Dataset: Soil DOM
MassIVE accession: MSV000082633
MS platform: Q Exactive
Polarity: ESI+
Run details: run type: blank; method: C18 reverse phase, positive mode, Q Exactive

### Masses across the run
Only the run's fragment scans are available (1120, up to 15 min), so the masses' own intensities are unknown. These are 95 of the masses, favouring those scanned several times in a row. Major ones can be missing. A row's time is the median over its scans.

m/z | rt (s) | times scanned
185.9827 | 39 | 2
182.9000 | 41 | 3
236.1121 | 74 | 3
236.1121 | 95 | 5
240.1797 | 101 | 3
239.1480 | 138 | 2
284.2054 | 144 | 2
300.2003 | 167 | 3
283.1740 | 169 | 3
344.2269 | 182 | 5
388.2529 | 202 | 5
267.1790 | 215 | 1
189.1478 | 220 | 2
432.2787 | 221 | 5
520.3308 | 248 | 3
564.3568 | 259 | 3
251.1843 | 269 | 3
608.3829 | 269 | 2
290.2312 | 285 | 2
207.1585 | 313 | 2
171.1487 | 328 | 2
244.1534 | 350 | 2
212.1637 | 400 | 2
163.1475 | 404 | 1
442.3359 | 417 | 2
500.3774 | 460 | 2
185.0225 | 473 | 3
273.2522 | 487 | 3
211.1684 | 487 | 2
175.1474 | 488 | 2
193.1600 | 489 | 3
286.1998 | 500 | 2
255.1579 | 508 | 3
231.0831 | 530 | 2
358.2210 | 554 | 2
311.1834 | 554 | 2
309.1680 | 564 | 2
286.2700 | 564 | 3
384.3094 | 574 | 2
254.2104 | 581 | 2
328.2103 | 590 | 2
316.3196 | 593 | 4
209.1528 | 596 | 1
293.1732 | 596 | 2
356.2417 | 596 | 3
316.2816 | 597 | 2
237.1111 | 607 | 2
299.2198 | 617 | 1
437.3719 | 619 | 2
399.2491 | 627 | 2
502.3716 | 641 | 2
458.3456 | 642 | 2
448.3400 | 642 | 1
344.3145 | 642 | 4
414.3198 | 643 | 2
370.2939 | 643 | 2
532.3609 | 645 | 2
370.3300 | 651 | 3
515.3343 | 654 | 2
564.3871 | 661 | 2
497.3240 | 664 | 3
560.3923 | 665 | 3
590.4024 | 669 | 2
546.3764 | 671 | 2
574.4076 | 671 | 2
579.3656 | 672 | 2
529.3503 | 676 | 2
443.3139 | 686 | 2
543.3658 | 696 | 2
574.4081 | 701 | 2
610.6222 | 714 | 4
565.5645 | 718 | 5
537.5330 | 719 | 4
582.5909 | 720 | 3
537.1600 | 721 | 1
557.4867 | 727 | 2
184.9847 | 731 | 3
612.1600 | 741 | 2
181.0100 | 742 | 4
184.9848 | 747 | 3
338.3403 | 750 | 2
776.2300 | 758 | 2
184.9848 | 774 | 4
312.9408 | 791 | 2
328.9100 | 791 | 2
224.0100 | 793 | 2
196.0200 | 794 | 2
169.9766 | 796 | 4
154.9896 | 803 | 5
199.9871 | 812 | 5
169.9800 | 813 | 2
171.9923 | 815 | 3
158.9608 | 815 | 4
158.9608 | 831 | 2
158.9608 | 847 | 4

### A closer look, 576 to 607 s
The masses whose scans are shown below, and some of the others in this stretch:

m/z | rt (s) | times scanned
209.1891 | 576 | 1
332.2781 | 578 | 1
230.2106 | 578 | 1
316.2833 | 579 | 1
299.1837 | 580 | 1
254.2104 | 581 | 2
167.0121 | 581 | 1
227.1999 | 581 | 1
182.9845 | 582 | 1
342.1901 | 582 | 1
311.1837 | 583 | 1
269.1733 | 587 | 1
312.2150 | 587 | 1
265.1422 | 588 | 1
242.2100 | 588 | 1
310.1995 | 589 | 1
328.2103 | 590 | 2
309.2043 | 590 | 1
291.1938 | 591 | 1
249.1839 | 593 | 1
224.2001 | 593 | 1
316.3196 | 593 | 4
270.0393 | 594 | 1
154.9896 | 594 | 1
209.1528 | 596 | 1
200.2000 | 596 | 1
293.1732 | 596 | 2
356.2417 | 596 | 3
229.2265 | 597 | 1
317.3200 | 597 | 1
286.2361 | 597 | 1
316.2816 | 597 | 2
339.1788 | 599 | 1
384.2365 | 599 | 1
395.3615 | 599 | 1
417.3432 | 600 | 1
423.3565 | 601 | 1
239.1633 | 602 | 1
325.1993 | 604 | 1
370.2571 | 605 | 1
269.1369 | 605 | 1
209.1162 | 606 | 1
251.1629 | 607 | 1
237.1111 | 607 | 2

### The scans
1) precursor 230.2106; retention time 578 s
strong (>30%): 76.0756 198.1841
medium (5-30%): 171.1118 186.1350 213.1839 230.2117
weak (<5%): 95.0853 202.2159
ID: Ion C13H28NO2+, likely [M+H]+ of C13H27NO2; structure open. Likely class: Fatty Acyls.
Fragment ions: 76.0756: C3H10NO+ loss of C10H18O; 95.0853: C7H11+; 198.1841: C12H24NO+ loss of CH4O; 202.2159: C12H28NO+ loss of CO; 213.1839: C13H25O2+ loss of NH3; 230.2117: C13H28NO2+ (precursor)
Chance of each structure for C13H27NO2 [M+H]+: N-(2-methoxyethyl)decanamide, CCCCCCCCCC(=O)NCCOC (50%); not listed (50%)

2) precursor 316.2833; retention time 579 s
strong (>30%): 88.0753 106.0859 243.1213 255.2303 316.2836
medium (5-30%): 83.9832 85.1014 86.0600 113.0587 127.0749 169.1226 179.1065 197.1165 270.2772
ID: [M+H]+ of C18H37NO3; a weak lead is N,N-bis(2-hydroxyethyl)tetradecanamide, CCCCCCCCCCCCCC(=O)N(CCO)CCO or something close to it. Likely class: Fatty Acyls.
Fragment ions: 85.1014: C6H13+; 86.0600: C4H8NO+; 88.0753: C4H10NO+; 106.0859: C4H12NO2+; 113.0587: C6H9O2+; 127.0749: C7H11O2+; 255.2303: C16H31O2+ loss of C2H7NO; 270.2772: C17H36NO+ loss of CH2O2; 316.2836: C18H38NO3+ (precursor)

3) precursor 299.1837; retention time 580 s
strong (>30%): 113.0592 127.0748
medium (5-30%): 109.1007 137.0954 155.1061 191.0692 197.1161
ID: Ion formula C16H27O5+; adduct and structure open.
Fragment ions: 109.1007: C8H13+ loss of C8H14O5; 113.0592: C6H9O2+ loss of C10H18O3; 127.0748: C7H11O2+ loss of C9H16O3; 137.0954: C9H13O+ loss of C7H14O4; 155.1061: C9H15O2+ loss of C7H12O3; 197.1161: C11H17O3+ loss of C5H10O2

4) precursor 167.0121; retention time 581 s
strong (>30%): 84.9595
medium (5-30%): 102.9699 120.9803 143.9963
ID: Likely inorganic or metal-containing ion.

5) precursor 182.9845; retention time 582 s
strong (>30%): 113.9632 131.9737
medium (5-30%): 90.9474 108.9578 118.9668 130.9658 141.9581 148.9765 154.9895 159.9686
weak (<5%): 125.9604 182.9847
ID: Likely inorganic or metal-containing ion.

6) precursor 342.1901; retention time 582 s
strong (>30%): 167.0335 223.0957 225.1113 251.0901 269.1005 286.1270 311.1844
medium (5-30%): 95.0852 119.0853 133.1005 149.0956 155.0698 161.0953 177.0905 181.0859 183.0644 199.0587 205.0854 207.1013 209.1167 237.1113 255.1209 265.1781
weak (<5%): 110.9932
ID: Ion formula C17H28NO6+; adduct and structure open.
Fragment ions: 95.0852: C7H11+; 119.0853: C9H11+; 133.1005: C10H13+; 149.0956: C10H13O+ loss of C7H15NO5; 155.0698: C8H11O3+ loss of C9H17NO3; 161.0953: C11H13O+ loss of C6H15NO5; 167.0335: C8H7O4+ loss of C9H21NO2; 177.0905: C11H13O2+ loss of C6H15NO4; 181.0859: C10H13O3+ loss of C7H15NO3; 183.0644: C9H11O4+ loss of C8H17NO2; 199.0587: C9H11O5+ loss of C8H17NO; 207.1013: C12H15O3+ loss of C5H13NO3; 209.1167: C12H17O3+ loss of C5H11NO3; 223.0957: C12H15O4+ loss of C5H13NO2; 225.1113: C12H17O4+ loss of C5H11NO2; 237.1113: C13H17O4+ loss of C4H11NO2; 255.1209: C13H19O5+ loss of C4H9NO; 265.1781: C16H25O3+ loss of CH3NO3; 269.1005: C13H17O6+ loss of C4H11N; 286.1270: C13H20NO6+ loss of C4H8

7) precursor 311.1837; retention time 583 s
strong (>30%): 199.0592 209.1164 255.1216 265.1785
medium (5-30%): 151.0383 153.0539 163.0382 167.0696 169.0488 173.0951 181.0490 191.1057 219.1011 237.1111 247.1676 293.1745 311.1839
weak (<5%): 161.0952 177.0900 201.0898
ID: Tentative composition C17H27O5+.
Fragment ions: 151.0383: C8H7O3+ loss of C9H20O2; 153.0539: C8H9O3+ loss of C9H18O2; 161.0952: C11H13O+ loss of C6H14O4; 163.0382: C9H7O3+; 167.0696: C9H11O3+ loss of C8H16O2; 169.0488: C8H9O4+ loss of C9H18O; 177.0900: C11H13O2+ loss of C6H14O3; 181.0490: C9H9O4+ loss of C8H18O; 191.1057: C12H15O2+ loss of C5H12O3; 199.0592: C9H11O5+ loss of C8H16; 209.1164: C12H17O3+ loss of C5H10O2; 237.1111: C13H17O4+ loss of C4H10O; 247.1676: C16H23O2+ loss of CH2O2 + H2O; 255.1216: C13H19O5+ loss of C4H8; 265.1785: C16H25O3+ loss of CH2O2; 293.1745: C17H25O4+ loss of H2O; 311.1839: C17H27O5+ (precursor)

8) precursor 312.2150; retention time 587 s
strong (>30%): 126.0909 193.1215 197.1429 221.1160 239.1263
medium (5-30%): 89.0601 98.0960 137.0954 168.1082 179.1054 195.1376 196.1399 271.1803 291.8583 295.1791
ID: Formula candidates: C17H30NO4+, score 0.42. Small ions: 137.0954 C9H13O+, 126.0909 C7H12NO+, 98.0960 C6H12N+.

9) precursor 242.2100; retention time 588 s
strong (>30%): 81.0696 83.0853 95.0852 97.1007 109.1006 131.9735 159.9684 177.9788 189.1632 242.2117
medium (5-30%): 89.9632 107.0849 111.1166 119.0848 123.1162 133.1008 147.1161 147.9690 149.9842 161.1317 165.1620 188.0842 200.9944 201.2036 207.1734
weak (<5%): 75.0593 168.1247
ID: Ion formula C14H28NO2+; adduct and structure open.
Fragment ions: 81.0696: C6H9+ loss of C8H19NO2; 83.0853: C6H11+ loss of C8H17NO2; 95.0852: C7H11+ loss of C7H17NO2; 97.1007: C7H13+ loss of C7H15NO2; 107.0849: C8H11+; 109.1006: C8H13+ loss of C6H15NO2; 111.1166: C8H15+ loss of C6H13NO2; 119.0848: C9H11+; 123.1162: C9H15+ loss of C5H13NO2; 133.1008: C10H13+; 147.1161: C11H15+; 161.1317: C12H17+; 189.1632: C14H21+ loss of 2 H2O + NH3; 207.1734: C14H23O+ loss of H2O + NH3; 242.2117: C14H28NO2+ (precursor)

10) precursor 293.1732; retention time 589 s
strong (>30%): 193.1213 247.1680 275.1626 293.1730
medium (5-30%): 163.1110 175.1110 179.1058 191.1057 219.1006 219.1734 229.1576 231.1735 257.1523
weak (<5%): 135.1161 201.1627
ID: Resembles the [M+H]+ spectrum of a known compound (CC(C(=O)O)=C1CCC2(C)CCC(=O)C(C)C2C1=O, m/z 265.1434); the precursor differs by +C2H4. (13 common, 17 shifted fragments) Formula C17H24O4, [M+H]+. The scaffold is a hypothesis.
Fragment ions: 135.1161: C10H15+ loss of C7H10O4; 163.1110: C11H15O+ loss of C6H10O3; 175.1110: C12H15O+ loss of C5H10O3; 179.1058: C11H15O2+ loss of C6H10O2; 191.1057: C12H15O2+ loss of C5H10O2; 201.1627: C15H21+ loss of C2H4O4; 219.1734: C15H23O+ loss of C2H2O3; 229.1576: C16H21O+ loss of CH2O2 + H2O; 247.1680: C16H23O2+ loss of CH2O2; 257.1523: C17H21O2+ loss of 2 H2O; 275.1626: C17H23O3+ loss of H2O; 293.1730: C17H25O4+ (precursor)

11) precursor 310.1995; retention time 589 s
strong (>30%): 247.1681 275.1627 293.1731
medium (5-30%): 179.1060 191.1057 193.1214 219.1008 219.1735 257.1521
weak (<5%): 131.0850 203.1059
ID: Ion C17H28NO4+, likely [M+NH4]+ of C17H24O4; structure open.
Fragment ions: 131.0850: C10H11+ loss of C7H17NO4; 179.1060: C11H15O2+ loss of C6H13NO2; 191.1057: C12H15O2+ loss of C5H13NO2; 193.1214: C12H17O2+ loss of C5H11NO2; 219.1735: C15H23O+ loss of C2H5NO3; 247.1681: C16H23O2+ loss of CH5NO2; 257.1521: C17H21O2+ loss of 2 H2O + NH3; 275.1627: C17H23O3+ loss of H2O + NH3; 293.1731: C17H25O4+ loss of NH3

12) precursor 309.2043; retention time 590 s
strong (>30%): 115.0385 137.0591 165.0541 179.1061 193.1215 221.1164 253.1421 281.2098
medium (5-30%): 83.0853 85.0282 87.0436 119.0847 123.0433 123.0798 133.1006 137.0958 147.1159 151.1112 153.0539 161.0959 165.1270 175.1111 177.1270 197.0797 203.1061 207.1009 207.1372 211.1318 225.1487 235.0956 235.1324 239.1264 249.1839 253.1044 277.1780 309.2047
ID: Ion formula C18H29O4+; adduct and structure open.
Fragment ions: 83.0853: C6H11+; 85.0282: C4H5O2+; 87.0436: C4H7O2+; 115.0385: C5H7O3+ loss of C13H22O; 119.0847: C9H11+ loss of C9H18O4; 123.0433: C7H7O2+ loss of C11H22O2; 123.0798: C8H11O+ loss of C10H18O3; 133.1006: C10H13+ loss of C8H16O4; 137.0591: C8H9O2+ loss of C10H20O2; 137.0958: C9H13O+ loss of C9H16O3; 147.1159: C11H15+ loss of C7H14O4; 151.1112: C10H15O+ loss of C8H14O3; 153.0539: C8H9O3+ loss of C10H20O; 161.0959: C11H13O+ loss of C7H16O3; 165.0541: C9H9O3+ loss of C9H20O; 165.1270: C11H17O+ loss of C7H12O3; 175.1111: C12H15O+ loss of C6H14O3; 177.1270: C12H17O+ loss of C6H12O3; 179.1061: C11H15O2+ loss of C7H14O2; 193.1215: C12H17O2+ loss of C6H12O2; 197.0797: C10H13O4+ loss of C8H16; 207.1009: C12H15O3+ loss of C6H14O; 207.1372: C13H19O2+ loss of C5H10O2; 211.1318: C12H19O3+ loss of C6H10O; 221.1164: C13H17O3+ loss of C5H12O; 235.1324: C14H19O3+ loss of C4H10O; 239.1264: C13H19O4+ loss of C5H10; 249.1839: C16H25O2+ loss of C2H4O2; 253.1421: C14H21O4+ loss of C4H8; 277.1780: C17H25O3+ loss of CH4O; 281.2098: C17H29O3+ loss of CO; 309.2047: C18H29O4+ (precursor)

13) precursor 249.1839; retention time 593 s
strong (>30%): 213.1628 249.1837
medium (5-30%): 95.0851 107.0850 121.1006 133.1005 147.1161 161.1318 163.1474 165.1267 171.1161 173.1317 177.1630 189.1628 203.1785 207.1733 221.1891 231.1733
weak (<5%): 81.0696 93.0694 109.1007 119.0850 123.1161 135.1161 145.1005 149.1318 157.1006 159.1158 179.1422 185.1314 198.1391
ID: Ion formula C16H25O2+; adduct and structure open.
Fragment ions: 81.0696: C6H9+ loss of C10H16O2; 93.0694: C7H9+ loss of C9H16O2; 95.0851: C7H11+ loss of C9H14O2; 107.0850: C8H11+ loss of C8H14O2; 109.1007: C8H13+ loss of C8H12O2; 119.0850: C9H11+ loss of C7H14O2; 121.1006: C9H13+ loss of C7H12O2; 123.1161: C9H15+ loss of C7H10O2; 133.1005: C10H13+ loss of C6H12O2; 135.1161: C10H15+ loss of C6H10O2; 145.1005: C11H13+ loss of C5H12O2; 147.1161: C11H15+ loss of C5H10O2; 149.1318: C11H17+ loss of C5H8O2; 159.1158: C12H15+ loss of C4H10O2; 161.1318: C12H17+ loss of C4H8O2; 163.1474: C12H19+ loss of C4H6O2; 165.1267: C11H17O+ loss of C5H8O; 171.1161: C13H15+; 173.1317: C13H17+ loss of C3H8O2; 177.1630: C13H21+ loss of C3H4O2; 179.1422: C12H19O+ loss of C4H6O; 185.1314: C14H17+; 189.1628: C14H21+ loss of C2H4O2; 203.1785: C15H23+ loss of CH2O2; 207.1733: C14H23O+ loss of C2H2O; 213.1628: C16H21+ loss of 2 H2O; 221.1891: C15H25O+ loss of CO; 231.1733: C16H23O+ loss of H2O; 249.1837: C16H25O2+ (precursor)

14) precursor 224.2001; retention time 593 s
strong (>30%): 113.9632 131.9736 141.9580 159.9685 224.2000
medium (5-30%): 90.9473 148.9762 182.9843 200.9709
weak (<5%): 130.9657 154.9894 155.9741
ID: Ion formula C14H26NO+; adduct and structure open. This ion alone may not settle the call. Much of the strong signal is not assigned to this ion.

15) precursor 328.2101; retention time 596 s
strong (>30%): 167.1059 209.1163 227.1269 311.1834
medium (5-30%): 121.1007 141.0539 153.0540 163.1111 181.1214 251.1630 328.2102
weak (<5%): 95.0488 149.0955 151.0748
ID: Ion C17H30NO5+, likely [M+NH4]+ of C17H26O5; structure open.
Fragment ions: 95.0488: C6H7O+; 121.1007: C9H13+; 141.0539: C7H9O3+ loss of C10H21NO2; 149.0955: C10H13O+ loss of C7H17NO4; 151.0748: C9H11O2+ loss of C8H19NO3; 153.0540: C8H9O3+ loss of C9H21NO2; 163.1111: C11H15O+ loss of C6H15NO4; 167.1059: C10H15O2+ loss of C7H15NO3; 181.1214: C11H17O2+ loss of C6H13NO3; 209.1163: C12H17O3+ loss of C5H13NO2; 227.1269: C12H19O4+ loss of C5H11NO; 251.1630: C15H23O3+ loss of C2H7NO2; 311.1834: C17H27O5+ loss of NH3; 328.2102: C17H30NO5+ (precursor)

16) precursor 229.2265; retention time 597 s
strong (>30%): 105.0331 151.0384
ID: Ion formula C13H29N2O+; adduct and structure open. This scan alone may not settle the call.

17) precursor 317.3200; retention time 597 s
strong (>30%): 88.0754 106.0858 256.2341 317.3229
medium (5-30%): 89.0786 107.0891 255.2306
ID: Small ions: 106.0858 C4H12NO2+, 88.0754 C4H10NO+.

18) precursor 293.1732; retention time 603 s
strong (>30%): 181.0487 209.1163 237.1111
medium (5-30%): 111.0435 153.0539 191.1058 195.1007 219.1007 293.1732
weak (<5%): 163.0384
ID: Ion C17H25O4+, likely [M+H]+ of C17H24O4; structure open.
Fragment ions: 111.0435: C6H7O2+ loss of C11H18O2; 153.0539: C8H9O3+ loss of C9H16O; 163.0384: C9H7O3+ loss of C8H18O; 181.0487: C9H9O4+ loss of C8H16; 191.1058: C12H15O2+ loss of C5H10O2; 195.1007: C11H15O3+ loss of C6H10O; 209.1163: C12H17O3+ loss of C5H8O; 219.1007: C13H15O3+ loss of C4H10O; 237.1111: C13H17O4+ loss of C4H8; 293.1732: C17H25O4+ (precursor)

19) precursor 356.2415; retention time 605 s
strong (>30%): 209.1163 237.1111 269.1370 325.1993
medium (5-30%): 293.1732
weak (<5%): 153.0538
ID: Tentative composition C19H34NO5+. This ion alone may not settle the call.
Fragment ions: 153.0538: C8H9O3+; 209.1163: C12H17O3+ loss of C7H17NO2; 269.1370: C14H21O5+ loss of C5H13N; 293.1732: C17H25O4+; 325.1993: C18H29O5+ loss of CH5N

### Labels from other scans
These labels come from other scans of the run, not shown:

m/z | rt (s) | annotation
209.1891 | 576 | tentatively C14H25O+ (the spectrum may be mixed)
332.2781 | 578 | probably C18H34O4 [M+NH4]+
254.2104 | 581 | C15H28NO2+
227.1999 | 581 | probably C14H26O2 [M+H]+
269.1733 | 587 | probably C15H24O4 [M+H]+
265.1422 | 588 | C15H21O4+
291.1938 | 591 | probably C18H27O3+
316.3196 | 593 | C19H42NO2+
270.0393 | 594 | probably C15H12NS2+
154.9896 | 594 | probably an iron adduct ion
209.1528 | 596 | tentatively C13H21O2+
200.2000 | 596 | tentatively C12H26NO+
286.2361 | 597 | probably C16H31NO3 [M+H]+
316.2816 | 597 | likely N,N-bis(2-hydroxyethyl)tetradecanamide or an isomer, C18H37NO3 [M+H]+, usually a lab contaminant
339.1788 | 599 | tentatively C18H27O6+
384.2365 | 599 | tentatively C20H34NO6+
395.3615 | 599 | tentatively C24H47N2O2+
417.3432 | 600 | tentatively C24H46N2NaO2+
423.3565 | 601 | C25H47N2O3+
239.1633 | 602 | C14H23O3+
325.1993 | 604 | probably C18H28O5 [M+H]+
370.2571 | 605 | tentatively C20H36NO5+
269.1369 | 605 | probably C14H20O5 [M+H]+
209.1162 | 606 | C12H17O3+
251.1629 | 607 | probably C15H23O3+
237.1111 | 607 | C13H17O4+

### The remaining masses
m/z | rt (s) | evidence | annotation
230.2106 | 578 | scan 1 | probably C13H27NO2 [M+H]+
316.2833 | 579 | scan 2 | tentatively N,N-bis(2-hydroxyethyl)tetradecanamide or an isomer, C18H37NO3 [M+H]+, usually a lab contaminant
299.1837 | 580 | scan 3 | C16H27O5+
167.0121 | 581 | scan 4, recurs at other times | probably an inorganic or metal-containing ion (perhaps background, or a peak's tail)
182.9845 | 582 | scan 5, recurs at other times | probably an inorganic or metal-containing ion (perhaps background, or a peak's tail)
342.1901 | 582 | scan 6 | C17H28NO6+
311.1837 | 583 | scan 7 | tentatively C17H27O5+
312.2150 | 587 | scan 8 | no label
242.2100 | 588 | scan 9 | C14H28NO2+
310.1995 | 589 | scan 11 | probably C17H24O4 [M+NH4]+
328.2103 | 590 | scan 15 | probably C17H26O5 [M+NH4]+
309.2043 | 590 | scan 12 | C18H29O4+
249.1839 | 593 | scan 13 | C16H25O2+
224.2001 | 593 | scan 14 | probably C14H26NO+ (the spectrum may be mixed)
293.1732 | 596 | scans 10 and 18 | probably C17H24O4 [M+H]+
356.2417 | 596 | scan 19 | tentatively C19H34NO5+
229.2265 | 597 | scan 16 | probably C13H29N2O+
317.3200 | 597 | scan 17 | no label